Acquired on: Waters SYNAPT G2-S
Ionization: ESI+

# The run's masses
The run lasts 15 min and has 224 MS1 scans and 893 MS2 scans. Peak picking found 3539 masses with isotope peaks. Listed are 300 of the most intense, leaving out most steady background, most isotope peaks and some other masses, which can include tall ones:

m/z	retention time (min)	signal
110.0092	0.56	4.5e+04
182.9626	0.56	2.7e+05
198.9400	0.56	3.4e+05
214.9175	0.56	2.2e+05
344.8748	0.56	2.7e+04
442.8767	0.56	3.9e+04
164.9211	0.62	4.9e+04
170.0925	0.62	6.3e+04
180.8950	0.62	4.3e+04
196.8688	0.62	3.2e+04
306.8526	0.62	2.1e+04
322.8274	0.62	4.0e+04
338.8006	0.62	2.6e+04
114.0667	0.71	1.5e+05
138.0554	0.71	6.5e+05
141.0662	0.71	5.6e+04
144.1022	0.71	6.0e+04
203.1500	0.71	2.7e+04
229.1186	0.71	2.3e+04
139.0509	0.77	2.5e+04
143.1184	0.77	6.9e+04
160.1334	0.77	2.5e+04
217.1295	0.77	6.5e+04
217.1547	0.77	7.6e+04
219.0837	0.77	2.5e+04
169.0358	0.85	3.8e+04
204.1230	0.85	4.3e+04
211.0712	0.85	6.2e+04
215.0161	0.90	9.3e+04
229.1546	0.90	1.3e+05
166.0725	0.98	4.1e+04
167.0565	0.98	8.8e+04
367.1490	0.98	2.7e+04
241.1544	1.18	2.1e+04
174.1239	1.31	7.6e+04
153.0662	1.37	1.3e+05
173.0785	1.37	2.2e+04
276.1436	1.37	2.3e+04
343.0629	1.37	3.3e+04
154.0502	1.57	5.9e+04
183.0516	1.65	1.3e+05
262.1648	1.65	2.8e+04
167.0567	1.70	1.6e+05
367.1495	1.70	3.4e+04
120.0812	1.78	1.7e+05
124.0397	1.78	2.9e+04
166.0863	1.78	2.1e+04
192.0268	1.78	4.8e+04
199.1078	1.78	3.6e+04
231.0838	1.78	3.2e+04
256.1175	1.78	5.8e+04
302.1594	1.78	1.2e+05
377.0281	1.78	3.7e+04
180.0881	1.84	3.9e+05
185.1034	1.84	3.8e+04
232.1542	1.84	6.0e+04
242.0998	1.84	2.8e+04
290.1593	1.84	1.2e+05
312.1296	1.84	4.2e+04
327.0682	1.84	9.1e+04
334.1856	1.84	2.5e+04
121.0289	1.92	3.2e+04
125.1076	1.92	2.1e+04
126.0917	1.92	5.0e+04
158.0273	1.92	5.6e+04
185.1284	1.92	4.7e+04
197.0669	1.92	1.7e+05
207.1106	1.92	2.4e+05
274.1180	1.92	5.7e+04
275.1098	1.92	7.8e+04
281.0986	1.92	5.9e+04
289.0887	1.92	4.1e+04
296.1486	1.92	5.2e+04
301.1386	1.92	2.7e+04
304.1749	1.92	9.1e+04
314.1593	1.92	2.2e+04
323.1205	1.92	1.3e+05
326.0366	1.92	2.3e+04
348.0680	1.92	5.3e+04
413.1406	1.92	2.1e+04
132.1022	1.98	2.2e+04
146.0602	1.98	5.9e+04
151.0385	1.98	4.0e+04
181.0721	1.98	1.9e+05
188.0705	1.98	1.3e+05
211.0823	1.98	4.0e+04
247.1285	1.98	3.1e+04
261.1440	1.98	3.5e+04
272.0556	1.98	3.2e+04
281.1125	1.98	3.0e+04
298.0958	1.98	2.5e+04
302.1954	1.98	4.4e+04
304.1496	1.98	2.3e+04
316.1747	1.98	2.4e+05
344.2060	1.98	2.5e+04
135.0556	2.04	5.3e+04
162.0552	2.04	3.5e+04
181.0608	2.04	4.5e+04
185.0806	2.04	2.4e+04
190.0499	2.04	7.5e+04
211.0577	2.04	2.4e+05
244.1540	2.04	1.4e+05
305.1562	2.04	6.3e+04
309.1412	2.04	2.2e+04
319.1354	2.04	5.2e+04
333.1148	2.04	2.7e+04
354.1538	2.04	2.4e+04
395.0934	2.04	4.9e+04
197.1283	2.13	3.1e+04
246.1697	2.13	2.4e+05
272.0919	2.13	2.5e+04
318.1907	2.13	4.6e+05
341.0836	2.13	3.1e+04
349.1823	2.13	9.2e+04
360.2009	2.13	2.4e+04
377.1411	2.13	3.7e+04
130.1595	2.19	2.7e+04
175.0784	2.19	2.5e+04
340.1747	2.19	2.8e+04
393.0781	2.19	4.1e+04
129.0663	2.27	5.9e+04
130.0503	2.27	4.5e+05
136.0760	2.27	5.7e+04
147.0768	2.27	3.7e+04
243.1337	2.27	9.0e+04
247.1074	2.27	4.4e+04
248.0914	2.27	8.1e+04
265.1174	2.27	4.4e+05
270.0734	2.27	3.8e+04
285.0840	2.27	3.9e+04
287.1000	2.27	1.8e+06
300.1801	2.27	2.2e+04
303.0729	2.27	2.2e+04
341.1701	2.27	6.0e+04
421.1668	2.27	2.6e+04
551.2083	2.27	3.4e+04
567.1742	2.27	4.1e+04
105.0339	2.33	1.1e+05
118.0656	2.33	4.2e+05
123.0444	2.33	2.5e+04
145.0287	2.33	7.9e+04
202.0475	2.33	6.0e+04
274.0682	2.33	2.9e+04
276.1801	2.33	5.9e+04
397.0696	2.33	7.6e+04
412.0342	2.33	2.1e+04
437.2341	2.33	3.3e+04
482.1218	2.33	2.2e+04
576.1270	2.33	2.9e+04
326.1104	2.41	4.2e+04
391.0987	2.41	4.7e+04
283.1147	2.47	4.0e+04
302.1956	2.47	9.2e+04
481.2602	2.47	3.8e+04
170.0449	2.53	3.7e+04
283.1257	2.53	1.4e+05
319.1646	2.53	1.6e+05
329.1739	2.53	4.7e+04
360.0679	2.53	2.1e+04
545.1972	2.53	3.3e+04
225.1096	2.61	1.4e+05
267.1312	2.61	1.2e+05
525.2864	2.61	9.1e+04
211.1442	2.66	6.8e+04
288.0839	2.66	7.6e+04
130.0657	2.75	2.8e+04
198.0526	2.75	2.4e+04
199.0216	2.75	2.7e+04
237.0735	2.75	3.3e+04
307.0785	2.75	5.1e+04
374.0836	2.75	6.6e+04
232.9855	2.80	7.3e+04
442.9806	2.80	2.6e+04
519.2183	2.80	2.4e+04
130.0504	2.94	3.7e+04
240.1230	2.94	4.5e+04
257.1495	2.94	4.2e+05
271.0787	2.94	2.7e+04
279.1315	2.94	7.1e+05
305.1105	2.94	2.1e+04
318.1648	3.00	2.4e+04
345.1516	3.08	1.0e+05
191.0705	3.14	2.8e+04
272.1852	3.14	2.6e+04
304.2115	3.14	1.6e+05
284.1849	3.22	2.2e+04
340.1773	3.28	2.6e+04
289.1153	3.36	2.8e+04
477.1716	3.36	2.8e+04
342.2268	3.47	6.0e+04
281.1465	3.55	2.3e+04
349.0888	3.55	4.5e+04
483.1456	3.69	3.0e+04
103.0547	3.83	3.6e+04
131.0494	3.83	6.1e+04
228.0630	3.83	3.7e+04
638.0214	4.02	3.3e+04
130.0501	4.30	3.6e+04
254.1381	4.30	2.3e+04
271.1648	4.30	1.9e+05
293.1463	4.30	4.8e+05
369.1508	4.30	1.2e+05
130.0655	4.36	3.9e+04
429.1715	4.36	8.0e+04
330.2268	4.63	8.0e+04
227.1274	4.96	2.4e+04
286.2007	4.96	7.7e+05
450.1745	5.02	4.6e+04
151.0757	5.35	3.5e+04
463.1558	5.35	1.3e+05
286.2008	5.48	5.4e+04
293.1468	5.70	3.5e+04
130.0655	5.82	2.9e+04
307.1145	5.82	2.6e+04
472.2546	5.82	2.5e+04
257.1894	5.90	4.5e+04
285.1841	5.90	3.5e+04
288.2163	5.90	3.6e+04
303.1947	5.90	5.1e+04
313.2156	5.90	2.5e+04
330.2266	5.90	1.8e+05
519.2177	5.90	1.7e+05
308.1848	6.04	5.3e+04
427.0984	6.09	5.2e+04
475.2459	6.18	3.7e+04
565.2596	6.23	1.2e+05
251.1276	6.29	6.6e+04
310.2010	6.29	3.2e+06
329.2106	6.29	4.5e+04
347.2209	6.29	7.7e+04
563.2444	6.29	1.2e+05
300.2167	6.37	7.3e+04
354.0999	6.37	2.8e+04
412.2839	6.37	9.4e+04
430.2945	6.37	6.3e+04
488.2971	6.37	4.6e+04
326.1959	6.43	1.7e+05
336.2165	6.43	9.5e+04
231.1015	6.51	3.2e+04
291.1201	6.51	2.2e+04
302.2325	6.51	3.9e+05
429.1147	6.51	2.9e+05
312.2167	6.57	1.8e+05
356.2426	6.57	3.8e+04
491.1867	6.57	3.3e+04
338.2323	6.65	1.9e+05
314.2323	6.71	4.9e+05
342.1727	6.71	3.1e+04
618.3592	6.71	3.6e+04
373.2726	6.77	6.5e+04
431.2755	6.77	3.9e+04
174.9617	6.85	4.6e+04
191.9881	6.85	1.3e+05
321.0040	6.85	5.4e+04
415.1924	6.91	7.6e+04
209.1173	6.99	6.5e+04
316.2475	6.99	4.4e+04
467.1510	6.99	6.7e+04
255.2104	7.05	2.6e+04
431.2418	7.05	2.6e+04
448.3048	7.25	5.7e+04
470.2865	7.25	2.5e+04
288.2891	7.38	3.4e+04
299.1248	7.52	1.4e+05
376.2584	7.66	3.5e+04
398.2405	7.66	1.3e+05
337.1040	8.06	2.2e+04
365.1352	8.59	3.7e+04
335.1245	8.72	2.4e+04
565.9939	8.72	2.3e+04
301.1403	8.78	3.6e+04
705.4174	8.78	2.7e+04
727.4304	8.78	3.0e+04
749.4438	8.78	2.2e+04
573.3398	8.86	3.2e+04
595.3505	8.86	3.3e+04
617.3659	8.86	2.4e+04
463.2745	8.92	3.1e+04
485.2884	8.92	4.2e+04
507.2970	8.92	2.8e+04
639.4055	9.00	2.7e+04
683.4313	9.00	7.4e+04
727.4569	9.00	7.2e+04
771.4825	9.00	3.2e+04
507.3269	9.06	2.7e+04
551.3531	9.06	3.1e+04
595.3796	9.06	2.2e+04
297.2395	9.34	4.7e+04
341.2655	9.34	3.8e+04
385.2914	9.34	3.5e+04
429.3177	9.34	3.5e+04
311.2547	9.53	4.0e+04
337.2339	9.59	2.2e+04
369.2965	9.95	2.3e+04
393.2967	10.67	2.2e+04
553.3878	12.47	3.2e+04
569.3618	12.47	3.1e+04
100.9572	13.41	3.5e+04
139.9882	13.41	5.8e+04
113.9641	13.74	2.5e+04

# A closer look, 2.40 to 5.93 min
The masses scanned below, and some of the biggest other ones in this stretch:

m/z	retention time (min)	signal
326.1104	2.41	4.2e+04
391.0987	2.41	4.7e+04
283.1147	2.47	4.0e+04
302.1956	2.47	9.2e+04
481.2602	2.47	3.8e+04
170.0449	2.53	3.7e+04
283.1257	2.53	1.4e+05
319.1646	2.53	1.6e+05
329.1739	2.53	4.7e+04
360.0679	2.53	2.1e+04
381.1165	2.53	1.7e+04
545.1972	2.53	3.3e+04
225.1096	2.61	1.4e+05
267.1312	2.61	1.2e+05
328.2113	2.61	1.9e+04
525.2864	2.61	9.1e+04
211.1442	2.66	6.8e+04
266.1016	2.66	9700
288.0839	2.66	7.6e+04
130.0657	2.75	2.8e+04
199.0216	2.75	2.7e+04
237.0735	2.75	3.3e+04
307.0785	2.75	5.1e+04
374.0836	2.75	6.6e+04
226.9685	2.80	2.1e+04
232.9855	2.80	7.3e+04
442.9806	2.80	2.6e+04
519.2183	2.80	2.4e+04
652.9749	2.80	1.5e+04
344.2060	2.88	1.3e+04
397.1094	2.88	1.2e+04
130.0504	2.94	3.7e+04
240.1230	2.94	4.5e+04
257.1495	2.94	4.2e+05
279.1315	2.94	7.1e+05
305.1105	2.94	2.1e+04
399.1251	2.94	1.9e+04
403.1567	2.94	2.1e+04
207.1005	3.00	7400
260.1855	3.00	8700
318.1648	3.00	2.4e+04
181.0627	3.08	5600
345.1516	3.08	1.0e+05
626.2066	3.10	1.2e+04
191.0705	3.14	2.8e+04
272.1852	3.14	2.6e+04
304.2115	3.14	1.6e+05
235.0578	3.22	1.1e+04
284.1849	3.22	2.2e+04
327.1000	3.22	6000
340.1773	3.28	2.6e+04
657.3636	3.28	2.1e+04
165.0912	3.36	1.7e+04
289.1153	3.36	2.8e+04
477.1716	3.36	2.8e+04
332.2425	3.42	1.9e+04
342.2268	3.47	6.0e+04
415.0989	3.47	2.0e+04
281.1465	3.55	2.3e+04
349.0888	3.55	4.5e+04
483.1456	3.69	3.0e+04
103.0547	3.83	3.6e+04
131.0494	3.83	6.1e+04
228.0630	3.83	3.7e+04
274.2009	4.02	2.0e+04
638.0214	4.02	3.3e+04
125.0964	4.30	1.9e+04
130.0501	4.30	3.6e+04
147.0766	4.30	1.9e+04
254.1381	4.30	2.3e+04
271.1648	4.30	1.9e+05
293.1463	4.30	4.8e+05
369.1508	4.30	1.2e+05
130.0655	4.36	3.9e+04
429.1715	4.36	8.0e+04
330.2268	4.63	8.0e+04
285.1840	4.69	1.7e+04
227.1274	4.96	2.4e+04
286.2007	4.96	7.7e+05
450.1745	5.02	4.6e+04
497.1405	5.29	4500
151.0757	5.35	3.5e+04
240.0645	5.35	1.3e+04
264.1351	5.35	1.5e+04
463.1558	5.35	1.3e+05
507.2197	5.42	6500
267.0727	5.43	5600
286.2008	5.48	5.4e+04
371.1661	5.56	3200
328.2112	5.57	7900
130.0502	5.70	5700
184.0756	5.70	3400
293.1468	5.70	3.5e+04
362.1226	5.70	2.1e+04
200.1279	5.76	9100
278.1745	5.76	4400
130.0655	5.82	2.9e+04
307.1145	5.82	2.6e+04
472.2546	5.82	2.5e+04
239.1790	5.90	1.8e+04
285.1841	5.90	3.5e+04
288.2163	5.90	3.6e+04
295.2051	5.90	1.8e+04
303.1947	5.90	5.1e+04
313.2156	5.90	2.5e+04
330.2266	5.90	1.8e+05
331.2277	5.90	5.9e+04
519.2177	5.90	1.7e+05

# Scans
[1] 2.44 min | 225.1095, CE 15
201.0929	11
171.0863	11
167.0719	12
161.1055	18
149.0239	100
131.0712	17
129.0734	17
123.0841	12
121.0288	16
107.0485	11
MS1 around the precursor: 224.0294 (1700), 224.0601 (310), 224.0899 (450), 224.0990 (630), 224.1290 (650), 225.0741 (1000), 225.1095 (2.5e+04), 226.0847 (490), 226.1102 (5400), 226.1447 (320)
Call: Tentative composition C10H18NaO4+. This spectrum alone may not be enough to confirm it. Some main peaks are unassigned, so the spectrum may be mixed.

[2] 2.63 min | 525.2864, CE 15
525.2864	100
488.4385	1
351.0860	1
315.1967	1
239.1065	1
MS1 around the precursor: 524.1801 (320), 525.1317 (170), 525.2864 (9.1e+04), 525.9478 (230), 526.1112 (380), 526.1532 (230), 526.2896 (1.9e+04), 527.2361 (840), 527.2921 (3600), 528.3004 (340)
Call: Ion formula C22H46NaO12+; adduct and structure open. This ion alone may not settle the call.

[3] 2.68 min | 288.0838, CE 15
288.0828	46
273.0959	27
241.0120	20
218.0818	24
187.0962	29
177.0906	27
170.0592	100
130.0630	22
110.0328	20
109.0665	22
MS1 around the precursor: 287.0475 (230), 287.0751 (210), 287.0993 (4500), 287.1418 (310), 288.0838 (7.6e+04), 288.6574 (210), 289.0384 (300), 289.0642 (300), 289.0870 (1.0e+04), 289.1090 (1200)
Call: Not annotated.

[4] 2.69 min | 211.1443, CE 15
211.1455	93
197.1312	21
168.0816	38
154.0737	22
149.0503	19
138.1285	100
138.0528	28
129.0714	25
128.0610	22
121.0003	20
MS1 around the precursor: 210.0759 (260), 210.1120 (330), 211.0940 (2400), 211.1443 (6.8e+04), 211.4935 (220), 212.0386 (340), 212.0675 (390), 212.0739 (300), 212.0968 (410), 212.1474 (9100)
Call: Tentative composition C11H19N2O2+. Some main peaks are unassigned, so the spectrum may be mixed.

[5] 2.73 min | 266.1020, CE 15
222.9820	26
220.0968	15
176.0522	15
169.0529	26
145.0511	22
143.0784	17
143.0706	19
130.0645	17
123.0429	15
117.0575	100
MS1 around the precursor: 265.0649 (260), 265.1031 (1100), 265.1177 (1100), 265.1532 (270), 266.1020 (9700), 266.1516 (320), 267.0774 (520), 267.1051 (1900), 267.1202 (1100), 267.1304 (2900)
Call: Losses from the precursor: CH2O2 to 220.0968. Candidate ion formulas, none certain: C13H16NO5+ 0.91. If right, neutral C13H15NO5, [M+H]+. Assuming C13H16NO5+: fragment formulas: 220.0968 C12H14NO3+, 143.0706 C7H11O3+, 130.0645 C9H8N+, 123.0429 C7H7O2+.

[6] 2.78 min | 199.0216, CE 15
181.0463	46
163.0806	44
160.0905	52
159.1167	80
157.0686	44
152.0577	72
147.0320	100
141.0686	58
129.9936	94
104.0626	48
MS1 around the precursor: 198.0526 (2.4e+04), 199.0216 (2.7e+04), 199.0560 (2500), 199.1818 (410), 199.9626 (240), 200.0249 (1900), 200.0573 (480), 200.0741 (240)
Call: Tentative composition C6H8NaO6+. Possibly formed in the source. Some main peaks are unassigned, so the spectrum may be mixed.

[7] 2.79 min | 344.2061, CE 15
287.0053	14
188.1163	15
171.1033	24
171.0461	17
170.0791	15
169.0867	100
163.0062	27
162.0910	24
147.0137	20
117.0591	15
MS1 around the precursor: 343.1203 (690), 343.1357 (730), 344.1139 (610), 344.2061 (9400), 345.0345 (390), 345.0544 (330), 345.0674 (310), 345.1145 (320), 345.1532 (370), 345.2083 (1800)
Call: Tentatively the lipid CAR 10:2;O2 (C17H29NO6, [M+H]+). A better scan would help confirm this.
Assigned peaks: 162.0910 C10H12NO+ | 169.0867 C9H13O3+ | 171.1033 C9H15O3+

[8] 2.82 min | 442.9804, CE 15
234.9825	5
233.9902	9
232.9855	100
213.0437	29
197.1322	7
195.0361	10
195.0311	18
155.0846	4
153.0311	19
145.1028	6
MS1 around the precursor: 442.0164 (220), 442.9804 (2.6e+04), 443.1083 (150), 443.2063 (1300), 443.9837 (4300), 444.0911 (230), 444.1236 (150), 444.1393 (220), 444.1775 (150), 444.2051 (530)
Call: Likely inorganic or metal-containing ion. A better scan would help confirm this.

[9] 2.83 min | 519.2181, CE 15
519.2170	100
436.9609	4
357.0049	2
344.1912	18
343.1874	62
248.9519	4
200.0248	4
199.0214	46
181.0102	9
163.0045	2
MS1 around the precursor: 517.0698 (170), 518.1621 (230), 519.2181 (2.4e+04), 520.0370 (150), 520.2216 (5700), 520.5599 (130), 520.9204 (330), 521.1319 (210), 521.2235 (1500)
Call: Likely formula C25H36O10 ([M+Na]+, ion C25H36NaO10+).
Assigned peaks: 181.0102 C6H6NaO5+ | 199.0214 C6H8NaO6+ | 343.1874 C19H28NaO4+ | 519.2170 C25H36NaO10+ precursor

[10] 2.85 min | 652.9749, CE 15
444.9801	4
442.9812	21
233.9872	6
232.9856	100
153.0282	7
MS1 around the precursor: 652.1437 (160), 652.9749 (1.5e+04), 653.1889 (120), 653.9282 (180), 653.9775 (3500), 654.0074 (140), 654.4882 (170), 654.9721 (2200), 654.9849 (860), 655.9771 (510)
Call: Likely inorganic or metal-containing ion.

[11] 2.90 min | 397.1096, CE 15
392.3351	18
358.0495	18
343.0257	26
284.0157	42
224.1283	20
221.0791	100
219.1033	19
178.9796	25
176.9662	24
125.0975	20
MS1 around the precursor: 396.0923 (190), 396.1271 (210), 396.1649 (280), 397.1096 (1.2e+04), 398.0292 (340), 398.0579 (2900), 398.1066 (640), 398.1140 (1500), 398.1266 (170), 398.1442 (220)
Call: Losses from the precursor: C6H8O6 to 221.0791. Small ions: 125.0975 C8H13O+.

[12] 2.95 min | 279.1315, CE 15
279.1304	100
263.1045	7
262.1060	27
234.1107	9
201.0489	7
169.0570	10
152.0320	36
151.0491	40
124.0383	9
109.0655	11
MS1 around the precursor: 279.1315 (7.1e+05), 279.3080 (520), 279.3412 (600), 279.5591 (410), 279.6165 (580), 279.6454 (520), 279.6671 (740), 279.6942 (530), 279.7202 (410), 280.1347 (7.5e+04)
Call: Tentative composition C12H20N2NaO4+. Class: Carboxylic acids and derivatives.
Assigned peaks: 109.0655 C7H9O+ | 152.0320 C5H7NNaO3+ | 234.1107 C11H17NNaO3+ (loss of CH3NO) | 262.1060 C12H17NNaO4+ (loss of NH3) | 279.1304 C12H20N2NaO4+ precursor

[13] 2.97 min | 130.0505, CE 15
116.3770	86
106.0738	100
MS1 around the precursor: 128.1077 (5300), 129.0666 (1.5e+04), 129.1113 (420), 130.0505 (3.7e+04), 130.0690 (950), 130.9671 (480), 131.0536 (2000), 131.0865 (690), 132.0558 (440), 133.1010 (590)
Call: Tentative composition C5H8NO3+. Possibly formed in the source. Some main peaks are unassigned, so the spectrum may be mixed.

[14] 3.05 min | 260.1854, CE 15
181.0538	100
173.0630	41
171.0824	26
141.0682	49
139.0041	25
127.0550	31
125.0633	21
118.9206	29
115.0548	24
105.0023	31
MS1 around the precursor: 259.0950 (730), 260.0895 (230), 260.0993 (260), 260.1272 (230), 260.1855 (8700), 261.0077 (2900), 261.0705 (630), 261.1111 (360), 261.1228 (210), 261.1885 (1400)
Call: Unknown.

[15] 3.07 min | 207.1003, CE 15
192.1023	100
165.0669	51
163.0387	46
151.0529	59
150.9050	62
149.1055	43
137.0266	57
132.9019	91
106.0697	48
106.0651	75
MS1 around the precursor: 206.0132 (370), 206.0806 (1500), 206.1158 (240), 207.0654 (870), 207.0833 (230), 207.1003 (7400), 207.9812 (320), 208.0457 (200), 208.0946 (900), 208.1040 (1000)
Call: Tentative composition C12H15O3+. This spectrum alone may not be enough to confirm it. Some main peaks are unassigned, so the spectrum may be mixed.

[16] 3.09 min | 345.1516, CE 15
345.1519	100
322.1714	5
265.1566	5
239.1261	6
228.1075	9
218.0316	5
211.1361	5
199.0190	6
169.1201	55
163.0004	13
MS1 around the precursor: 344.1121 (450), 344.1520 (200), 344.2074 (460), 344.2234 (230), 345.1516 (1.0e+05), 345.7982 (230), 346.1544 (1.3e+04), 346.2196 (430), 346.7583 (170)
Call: Tentative composition C14H26NaO8+. A better scan would help confirm this.
Assigned peaks: 169.1201 C8H18NaO2+ | 345.1519 C14H26NaO8+ precursor

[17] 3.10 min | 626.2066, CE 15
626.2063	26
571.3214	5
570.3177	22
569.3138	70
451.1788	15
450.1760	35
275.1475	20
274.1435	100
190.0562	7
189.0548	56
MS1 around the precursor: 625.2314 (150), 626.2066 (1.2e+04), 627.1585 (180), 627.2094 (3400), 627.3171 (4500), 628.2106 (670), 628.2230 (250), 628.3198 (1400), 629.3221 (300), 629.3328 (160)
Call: Likely formula C28H35NO15 ([M+H]+, ion C28H36NO15+). A better scan would help confirm this.
Assigned peaks: 189.0548 C11H9O3+ | 274.1435 C16H20NO3+ | 450.1760 C22H28NO9+ | 626.2063 C28H36NO15+ precursor

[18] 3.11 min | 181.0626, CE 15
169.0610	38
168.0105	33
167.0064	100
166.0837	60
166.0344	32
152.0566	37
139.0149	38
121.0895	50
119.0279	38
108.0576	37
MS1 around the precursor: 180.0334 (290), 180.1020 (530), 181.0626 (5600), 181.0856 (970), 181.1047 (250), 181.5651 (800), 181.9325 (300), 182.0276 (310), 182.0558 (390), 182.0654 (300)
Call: Losses from the precursor: C3H6 to 139.0149.

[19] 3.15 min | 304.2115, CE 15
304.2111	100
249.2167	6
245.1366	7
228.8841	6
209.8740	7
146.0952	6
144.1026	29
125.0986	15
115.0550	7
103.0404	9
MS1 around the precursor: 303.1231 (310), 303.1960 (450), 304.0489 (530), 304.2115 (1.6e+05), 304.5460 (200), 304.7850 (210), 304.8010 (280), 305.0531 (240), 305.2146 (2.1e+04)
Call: Tentative composition C15H30NO5+. A better scan would help confirm this.

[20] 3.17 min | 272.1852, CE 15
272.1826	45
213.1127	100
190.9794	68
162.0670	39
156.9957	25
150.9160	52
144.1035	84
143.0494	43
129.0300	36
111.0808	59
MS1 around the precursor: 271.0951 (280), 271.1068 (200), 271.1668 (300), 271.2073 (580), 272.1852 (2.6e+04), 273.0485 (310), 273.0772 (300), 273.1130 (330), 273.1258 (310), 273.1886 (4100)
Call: Tentative composition C14H26NO4+. Some main peaks are unassigned, so the spectrum may be mixed.

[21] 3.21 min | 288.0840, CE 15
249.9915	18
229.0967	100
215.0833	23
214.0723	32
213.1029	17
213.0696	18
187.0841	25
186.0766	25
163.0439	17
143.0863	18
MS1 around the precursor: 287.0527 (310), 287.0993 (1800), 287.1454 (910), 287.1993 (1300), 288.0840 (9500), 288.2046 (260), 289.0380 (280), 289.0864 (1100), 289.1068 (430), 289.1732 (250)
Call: No confident match or formula.

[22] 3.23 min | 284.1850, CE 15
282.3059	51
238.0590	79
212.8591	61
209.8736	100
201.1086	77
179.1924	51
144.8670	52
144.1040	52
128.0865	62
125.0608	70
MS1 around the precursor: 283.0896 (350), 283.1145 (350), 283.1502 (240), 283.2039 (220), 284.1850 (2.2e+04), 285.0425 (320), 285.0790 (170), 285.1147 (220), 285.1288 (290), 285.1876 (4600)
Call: Tentative composition C15H26NO4+. A better scan would help confirm this. Some main peaks are unassigned, so the spectrum may be mixed.

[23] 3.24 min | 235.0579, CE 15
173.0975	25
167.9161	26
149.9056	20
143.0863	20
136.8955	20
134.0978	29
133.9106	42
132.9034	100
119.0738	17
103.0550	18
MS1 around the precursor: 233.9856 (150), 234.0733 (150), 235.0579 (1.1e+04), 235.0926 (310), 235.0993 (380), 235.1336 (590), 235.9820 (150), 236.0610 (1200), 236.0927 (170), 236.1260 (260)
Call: Small ions: 103.0550 C8H7+.

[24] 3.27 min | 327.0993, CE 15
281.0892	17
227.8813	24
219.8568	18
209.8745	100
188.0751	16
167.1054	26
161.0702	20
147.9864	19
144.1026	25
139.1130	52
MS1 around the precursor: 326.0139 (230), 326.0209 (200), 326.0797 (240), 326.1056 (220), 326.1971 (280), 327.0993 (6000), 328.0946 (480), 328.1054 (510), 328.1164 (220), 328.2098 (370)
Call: Small ions: 139.1130 C9H15O+.

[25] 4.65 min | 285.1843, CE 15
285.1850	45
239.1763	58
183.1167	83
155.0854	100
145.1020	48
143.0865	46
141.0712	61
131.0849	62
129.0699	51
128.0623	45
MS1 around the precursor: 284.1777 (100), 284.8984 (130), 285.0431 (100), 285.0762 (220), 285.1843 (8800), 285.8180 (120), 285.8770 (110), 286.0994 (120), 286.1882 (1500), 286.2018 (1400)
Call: Ion formula C19H25O2+; adduct and structure open.
Assigned peaks: 129.0699 C10H9+ | 131.0849 C10H11+ | 141.0712 C11H9+ | 143.0865 C11H11+ | 145.1020 C11H13+ | 155.0854 C12H11+ | 183.1167 C14H15+ | 285.1850 C19H25O2+ precursor

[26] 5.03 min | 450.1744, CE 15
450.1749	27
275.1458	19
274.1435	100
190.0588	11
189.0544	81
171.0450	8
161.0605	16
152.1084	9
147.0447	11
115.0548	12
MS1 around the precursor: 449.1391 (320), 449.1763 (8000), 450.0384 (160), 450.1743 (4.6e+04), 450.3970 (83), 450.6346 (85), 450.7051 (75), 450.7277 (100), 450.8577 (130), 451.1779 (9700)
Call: Likely formula C22H27NO9 ([M+H]+, ion C22H28NO9+). Class: Organooxygen compounds.
Assigned peaks: 115.0548 C9H7+ | 147.0447 C9H7O2+ | 152.1084 C9H14NO+ | 161.0605 C10H9O2+ | 171.0450 C11H7O2+ | 189.0544 C11H9O3+ | 274.1435 C16H20NO3+ | 450.1749 C22H28NO9+ precursor
Candidates for C22H27NO9 [M+H]+, with the chance of each: O=C(O)C1OC(Oc2cc(C=CC=CC(=O)N3CCCCC3)ccc2O)C(O)C(O)C1O, p=0.17 | O=C(O)C1OC(Oc2ccc(C=CC=CC(=O)N3CCCCC3)cc2O)C(O)C(O)C1O (in silico), p=0.06 | something else, p=0.77

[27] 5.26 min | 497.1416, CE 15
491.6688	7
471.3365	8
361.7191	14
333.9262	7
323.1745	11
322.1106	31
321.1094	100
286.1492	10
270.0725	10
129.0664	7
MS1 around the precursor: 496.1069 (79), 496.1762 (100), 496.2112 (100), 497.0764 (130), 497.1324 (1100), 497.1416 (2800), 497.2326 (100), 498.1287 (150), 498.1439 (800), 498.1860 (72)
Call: Tentative composition C24H26NaO10+. A better scan would help confirm this.
Assigned peaks: 321.1094 C18H18NaO4+

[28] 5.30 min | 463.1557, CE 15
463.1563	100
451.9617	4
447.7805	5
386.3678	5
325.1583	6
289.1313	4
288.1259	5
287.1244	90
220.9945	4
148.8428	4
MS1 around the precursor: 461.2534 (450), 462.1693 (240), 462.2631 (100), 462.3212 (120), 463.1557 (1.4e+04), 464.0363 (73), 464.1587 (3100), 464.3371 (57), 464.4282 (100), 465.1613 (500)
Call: Tentative composition C21H28NaO10+. A better scan would help confirm this.
Assigned peaks: 220.9945 C6H5O9+ | 287.1244 C15H20NaO4+ | 463.1563 C21H28NaO10+ precursor

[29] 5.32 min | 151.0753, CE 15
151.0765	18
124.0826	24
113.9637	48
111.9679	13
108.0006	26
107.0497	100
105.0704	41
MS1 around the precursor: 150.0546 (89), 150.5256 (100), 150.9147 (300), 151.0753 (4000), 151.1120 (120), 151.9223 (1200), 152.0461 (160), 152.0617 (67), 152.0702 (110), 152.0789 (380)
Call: Ion formula C9H11O2+; adduct and structure open.
Assigned peaks: 105.0704 C8H9+ (loss of CH2O2) | 107.0497 C7H7O+ (loss of C2H4O) | 151.0765 C9H11O2+ precursor
Candidates for C9H10O2 [M+H]+, with the chance of each: 3-methyl-3,4-dihydro-1,2-benzodioxine, CC1Cc2ccccc2OO1, p=0.11 | 4-Hydroxyphenylacetone, CC(=O)Cc1ccc(O)cc1, p=0.05 | 4-(1-hydroxyprop-1-en-2-yl)phenol, CC(=CO)c1ccc(O)cc1, p=0.04 | 2-(2-hydroxyprop-2-enyl)phenol, C=C(O)Cc1ccccc1O, p=0.03 | something else, p=0.77

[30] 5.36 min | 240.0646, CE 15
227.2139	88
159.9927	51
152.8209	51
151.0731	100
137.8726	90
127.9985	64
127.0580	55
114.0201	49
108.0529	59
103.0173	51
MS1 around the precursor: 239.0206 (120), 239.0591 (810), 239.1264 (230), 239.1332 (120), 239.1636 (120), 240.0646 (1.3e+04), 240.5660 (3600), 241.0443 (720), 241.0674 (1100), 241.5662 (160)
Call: No confident match or formula.

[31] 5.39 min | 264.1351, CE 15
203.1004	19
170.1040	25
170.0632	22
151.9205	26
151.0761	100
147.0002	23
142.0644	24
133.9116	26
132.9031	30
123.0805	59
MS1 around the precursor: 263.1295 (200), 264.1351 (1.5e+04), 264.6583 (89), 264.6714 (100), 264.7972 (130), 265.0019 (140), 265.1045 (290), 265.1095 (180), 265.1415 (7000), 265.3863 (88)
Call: Unassigned.

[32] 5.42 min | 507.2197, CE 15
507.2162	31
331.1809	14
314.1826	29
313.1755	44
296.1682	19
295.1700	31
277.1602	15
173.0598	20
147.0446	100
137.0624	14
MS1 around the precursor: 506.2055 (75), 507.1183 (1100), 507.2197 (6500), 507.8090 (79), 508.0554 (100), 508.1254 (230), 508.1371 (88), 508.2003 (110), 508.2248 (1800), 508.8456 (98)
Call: Tentative composition C26H35O10+. This ion alone may not settle the call.

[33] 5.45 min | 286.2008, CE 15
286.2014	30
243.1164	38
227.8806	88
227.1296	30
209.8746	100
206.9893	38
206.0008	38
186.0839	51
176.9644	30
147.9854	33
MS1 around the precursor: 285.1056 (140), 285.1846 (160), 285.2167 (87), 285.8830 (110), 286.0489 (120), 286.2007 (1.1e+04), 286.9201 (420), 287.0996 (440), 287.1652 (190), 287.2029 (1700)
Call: Tentative composition C15H28NO4+. A better scan would help confirm this. Some main peaks are unassigned, so the spectrum may be mixed.

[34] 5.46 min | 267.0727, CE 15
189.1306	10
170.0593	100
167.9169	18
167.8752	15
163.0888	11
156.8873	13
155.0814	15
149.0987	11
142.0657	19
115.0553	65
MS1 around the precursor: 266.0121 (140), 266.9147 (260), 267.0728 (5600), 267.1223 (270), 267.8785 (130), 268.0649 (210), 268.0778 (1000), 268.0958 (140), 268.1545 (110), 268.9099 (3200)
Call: Tentative composition C13H12N2NaO3+. A better scan would help confirm this.
Assigned peaks: 115.0553 C9H7+ | 142.0657 C10H8N+
Candidates for C13H12N2O3 [M+Na]+, with the chance of each: 2-[3-(1H-indol-2-yl)prop-2-enoylamino]acetic acid, O=C(O)CNC(=O)C=Cc1cc2ccccc2[nH]1, p=0.11 | Indolyl-3-acryloylglycine, O=C(O)CNC(=O)C=Cc1c[nH]c2ccccc12, p=0.04 | something else, p=0.85

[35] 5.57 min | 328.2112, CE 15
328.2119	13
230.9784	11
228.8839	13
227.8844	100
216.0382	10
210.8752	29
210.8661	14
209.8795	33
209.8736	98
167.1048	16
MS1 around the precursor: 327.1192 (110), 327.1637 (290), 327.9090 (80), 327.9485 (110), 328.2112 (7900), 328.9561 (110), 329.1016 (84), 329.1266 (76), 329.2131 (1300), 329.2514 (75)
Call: Tentative composition C17H30NO5+. This ion alone may not settle the call. Some main peaks are unassigned, so the spectrum may be mixed.

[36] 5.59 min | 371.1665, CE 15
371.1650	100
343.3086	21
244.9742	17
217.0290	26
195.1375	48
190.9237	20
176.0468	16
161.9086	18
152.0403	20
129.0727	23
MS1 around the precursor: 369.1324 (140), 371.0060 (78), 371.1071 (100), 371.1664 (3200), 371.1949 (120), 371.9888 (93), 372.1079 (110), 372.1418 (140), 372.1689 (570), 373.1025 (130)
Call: Ion formula C16H28NaO8+; adduct and structure open. A better scan would help confirm this. Some main peaks are unassigned, so the spectrum may be mixed.

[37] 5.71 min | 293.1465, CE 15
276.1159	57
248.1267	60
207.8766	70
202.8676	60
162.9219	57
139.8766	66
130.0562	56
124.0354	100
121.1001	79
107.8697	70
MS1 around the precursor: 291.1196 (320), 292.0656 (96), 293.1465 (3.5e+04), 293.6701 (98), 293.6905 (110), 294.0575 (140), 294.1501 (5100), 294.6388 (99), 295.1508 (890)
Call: Ion formula C13H22N2NaO4+; adduct and structure open. A better scan would help confirm this. Some main peaks are unassigned, so the spectrum may be mixed.

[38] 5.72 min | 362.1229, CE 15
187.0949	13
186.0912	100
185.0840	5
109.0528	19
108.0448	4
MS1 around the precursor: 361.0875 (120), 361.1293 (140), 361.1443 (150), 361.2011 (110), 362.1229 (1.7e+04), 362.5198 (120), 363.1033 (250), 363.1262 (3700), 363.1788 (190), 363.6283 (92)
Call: Likely formula C18H19NO7 ([M+H]+, ion C18H20NO7+). Class: Organooxygen compounds.
Assigned peaks: 186.0912 C12H12NO+
Candidates for C18H19NO7 [M+H]+, with the chance of each: O=C(O)C1OC(Oc2ccc(Nc3ccccc3)cc2)C(O)C(O)C1O (in silico), p=0.19 | something else, p=0.81

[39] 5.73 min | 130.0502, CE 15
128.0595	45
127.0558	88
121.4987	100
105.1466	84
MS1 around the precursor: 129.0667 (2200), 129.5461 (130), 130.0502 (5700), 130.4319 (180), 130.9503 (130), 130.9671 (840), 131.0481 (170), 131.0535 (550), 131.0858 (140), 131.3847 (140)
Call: Tentative composition C5H8NO3+. A better scan would help confirm this. Some main peaks are unassigned, so the spectrum may be mixed.

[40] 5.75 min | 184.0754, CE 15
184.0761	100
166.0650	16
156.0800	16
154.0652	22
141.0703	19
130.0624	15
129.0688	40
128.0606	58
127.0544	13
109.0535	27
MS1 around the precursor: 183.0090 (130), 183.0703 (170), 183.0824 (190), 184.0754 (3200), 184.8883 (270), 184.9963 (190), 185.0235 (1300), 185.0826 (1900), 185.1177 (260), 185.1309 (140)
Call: Likely formula C12H9NO ([M+H]+, ion C12H10NO+).
Assigned peaks: 127.0544 C10H7+ (loss of C2H3NO) | 129.0688 C10H9+ (loss of C2HNO) | 141.0703 C11H9+ (loss of HNCO) | 154.0652 C11H8N+ (loss of CH2O) | 156.0800 C11H10N+ (loss of CO) | 166.0650 C12H8N+ (loss of H2O) | 184.0761 C12H10NO+ precursor
Candidates for C12H9NO [M+H]+, with the chance of each: 5H-chromeno[2,3-b]pyridine, c1ccc2c(c1)Cc1cccnc1O2, p=0.06 | Oc1ccc2c(c1)Cc1cccnc1-2 (in silico), p=0.05 | something else, p=0.89

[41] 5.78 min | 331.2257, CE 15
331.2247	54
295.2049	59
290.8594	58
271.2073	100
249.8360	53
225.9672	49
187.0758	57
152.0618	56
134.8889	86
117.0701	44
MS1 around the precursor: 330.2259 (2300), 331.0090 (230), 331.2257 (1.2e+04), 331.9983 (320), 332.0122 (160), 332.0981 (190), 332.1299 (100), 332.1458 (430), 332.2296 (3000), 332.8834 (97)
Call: Tentative composition C21H31O3+. Some main peaks are unassigned, so the spectrum may be mixed.

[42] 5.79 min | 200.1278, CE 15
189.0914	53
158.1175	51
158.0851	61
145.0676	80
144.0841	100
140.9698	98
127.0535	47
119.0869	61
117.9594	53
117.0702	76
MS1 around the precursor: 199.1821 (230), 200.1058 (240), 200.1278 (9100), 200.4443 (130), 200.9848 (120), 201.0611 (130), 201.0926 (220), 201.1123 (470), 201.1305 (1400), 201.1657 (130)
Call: Tentative composition C10H18NO3+. Some main peaks are unassigned, so the spectrum may be mixed.

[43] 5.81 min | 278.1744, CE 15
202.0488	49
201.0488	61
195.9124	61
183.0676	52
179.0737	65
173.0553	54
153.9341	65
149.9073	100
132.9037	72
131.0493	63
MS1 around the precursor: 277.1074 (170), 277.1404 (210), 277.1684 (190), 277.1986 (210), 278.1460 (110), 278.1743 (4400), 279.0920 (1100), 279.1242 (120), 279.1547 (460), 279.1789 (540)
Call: Ion formula C16H24NO3+; adduct and structure open. A better scan would help confirm this. Some main peaks are unassigned, so the spectrum may be mixed.

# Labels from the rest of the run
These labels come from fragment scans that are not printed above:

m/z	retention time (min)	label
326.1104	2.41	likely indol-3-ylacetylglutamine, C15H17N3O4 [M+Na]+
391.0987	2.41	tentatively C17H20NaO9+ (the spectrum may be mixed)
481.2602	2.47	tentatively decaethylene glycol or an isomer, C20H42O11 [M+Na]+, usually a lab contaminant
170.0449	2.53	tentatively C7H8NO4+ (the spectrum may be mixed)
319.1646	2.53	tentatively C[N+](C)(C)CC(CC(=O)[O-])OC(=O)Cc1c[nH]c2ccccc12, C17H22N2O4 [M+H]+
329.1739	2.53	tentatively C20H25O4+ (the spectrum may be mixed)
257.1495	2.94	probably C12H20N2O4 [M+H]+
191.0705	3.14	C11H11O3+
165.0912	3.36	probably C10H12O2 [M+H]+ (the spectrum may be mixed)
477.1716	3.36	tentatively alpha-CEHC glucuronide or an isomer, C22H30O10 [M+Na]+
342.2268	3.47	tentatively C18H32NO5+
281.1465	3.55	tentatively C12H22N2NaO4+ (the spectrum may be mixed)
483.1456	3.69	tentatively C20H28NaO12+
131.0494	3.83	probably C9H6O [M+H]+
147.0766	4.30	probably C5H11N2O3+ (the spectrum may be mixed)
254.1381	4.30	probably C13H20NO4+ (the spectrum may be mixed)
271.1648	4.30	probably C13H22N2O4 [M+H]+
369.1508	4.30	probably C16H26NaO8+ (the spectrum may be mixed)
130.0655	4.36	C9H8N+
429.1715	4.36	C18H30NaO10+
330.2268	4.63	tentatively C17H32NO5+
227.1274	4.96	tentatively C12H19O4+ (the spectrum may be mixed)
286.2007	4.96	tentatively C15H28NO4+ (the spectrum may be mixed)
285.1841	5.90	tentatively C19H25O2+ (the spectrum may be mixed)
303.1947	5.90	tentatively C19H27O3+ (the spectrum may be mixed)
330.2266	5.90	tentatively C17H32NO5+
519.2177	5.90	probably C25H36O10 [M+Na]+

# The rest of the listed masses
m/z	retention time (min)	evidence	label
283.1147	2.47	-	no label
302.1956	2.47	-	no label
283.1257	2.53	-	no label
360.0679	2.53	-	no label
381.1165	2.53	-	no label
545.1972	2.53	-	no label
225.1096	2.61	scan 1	tentatively C10H18NaO4+ (the spectrum may be mixed)
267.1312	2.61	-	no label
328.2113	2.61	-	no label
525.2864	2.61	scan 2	probably C22H46NaO12+
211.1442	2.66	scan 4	tentatively C11H19N2O2+ (the spectrum may be mixed)
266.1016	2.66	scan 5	no label
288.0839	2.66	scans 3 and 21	no label
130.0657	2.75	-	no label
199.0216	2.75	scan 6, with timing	C6H8NaO6+, probably an in-source fragment of the molecule that gives 519.2183 (C25H36O10)
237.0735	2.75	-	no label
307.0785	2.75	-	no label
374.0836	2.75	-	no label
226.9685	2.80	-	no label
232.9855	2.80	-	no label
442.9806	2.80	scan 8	probably an inorganic or metal-containing ion
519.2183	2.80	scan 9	probably C25H36O10 [M+Na]+
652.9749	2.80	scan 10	probably an inorganic or metal-containing ion
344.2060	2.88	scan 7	tentatively CAR 10:2;O2, C17H29NO6 [M+H]+
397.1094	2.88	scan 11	no label
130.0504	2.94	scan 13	tentatively C5H8NO3+ (the spectrum may be mixed)
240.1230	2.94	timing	probably [M+H-NH3]+ of the molecule that gives 257.1495 (C12H20N2O4)
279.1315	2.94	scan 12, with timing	probably [M+Na]+ of the molecule that gives 257.1495 (C12H20N2O4)
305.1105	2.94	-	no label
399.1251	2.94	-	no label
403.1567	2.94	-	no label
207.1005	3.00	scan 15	tentatively C12H15O3+ (the spectrum may be mixed)
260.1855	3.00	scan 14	no label
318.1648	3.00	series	likely an ethoxylated polymer, in a series 44.026 Da apart in neutral mass
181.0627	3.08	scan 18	no label
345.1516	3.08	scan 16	tentatively C14H26NaO8+
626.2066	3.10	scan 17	probably C28H35NO15 [M+H]+
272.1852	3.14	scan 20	tentatively C14H26NO4+ (the spectrum may be mixed)
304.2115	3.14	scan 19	tentatively C15H30NO5+
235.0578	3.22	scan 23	no label
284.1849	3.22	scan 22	tentatively C15H26NO4+ (the spectrum may be mixed)
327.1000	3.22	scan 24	no label
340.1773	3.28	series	likely an ethoxylated polymer, in a series 44.026 Da apart in neutral mass
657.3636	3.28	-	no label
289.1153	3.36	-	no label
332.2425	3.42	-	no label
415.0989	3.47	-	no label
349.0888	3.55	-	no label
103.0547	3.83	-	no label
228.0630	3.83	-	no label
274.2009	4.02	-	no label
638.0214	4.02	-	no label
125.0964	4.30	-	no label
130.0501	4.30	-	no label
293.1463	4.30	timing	probably [M+Na]+ of the molecule that gives 271.1648 (C13H22N2O4)
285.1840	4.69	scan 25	C19H25O2+
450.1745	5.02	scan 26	probably C22H27NO9 [M+H]+
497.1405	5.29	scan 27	tentatively C24H26NaO10+
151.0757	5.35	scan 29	C9H11O2+
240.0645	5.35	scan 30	no label
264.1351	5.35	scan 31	no label
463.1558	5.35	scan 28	tentatively C21H28NaO10+
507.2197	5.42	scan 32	tentatively C26H35O10+
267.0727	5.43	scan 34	tentatively C13H12N2NaO3+
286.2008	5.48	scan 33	tentatively C15H28NO4+ (the spectrum may be mixed)
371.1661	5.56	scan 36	probably C16H28NaO8+ (the spectrum may be mixed)
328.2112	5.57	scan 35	tentatively C17H30NO5+ (the spectrum may be mixed)
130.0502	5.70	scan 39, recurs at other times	tentatively C5H8NO3+ (the spectrum may be mixed) (perhaps background, or a peak's tail)
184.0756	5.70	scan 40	probably C12H9NO [M+H]+
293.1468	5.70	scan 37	probably C13H22N2NaO4+ (the spectrum may be mixed)
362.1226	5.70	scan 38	probably C18H19NO7 [M+H]+
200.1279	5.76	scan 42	tentatively C10H18NO3+ (the spectrum may be mixed)
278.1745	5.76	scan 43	probably C16H24NO3+ (the spectrum may be mixed)
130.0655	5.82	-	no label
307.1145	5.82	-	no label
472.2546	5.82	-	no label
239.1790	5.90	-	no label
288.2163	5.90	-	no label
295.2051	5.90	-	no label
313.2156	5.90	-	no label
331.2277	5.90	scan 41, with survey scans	probably an isotope peak of 330.2266, and not the ion that its scan alone suggests

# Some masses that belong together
- At 2.80 min, 2 masses probably come from one molecule, C25H36O10: 519.2183 [M+Na]+ and 199.0216 fragment.
- At 2.94 min, 3 masses probably come from one molecule, C12H20N2O4: 257.1495 [M+H]+, 279.1315 [M+Na]+ and 240.1230 [M+H-NH3]+.
- At 4.30 min, 2 masses probably come from one molecule, C13H22N2O4: 271.1648 [M+H]+ and 293.1463 [M+Na]+.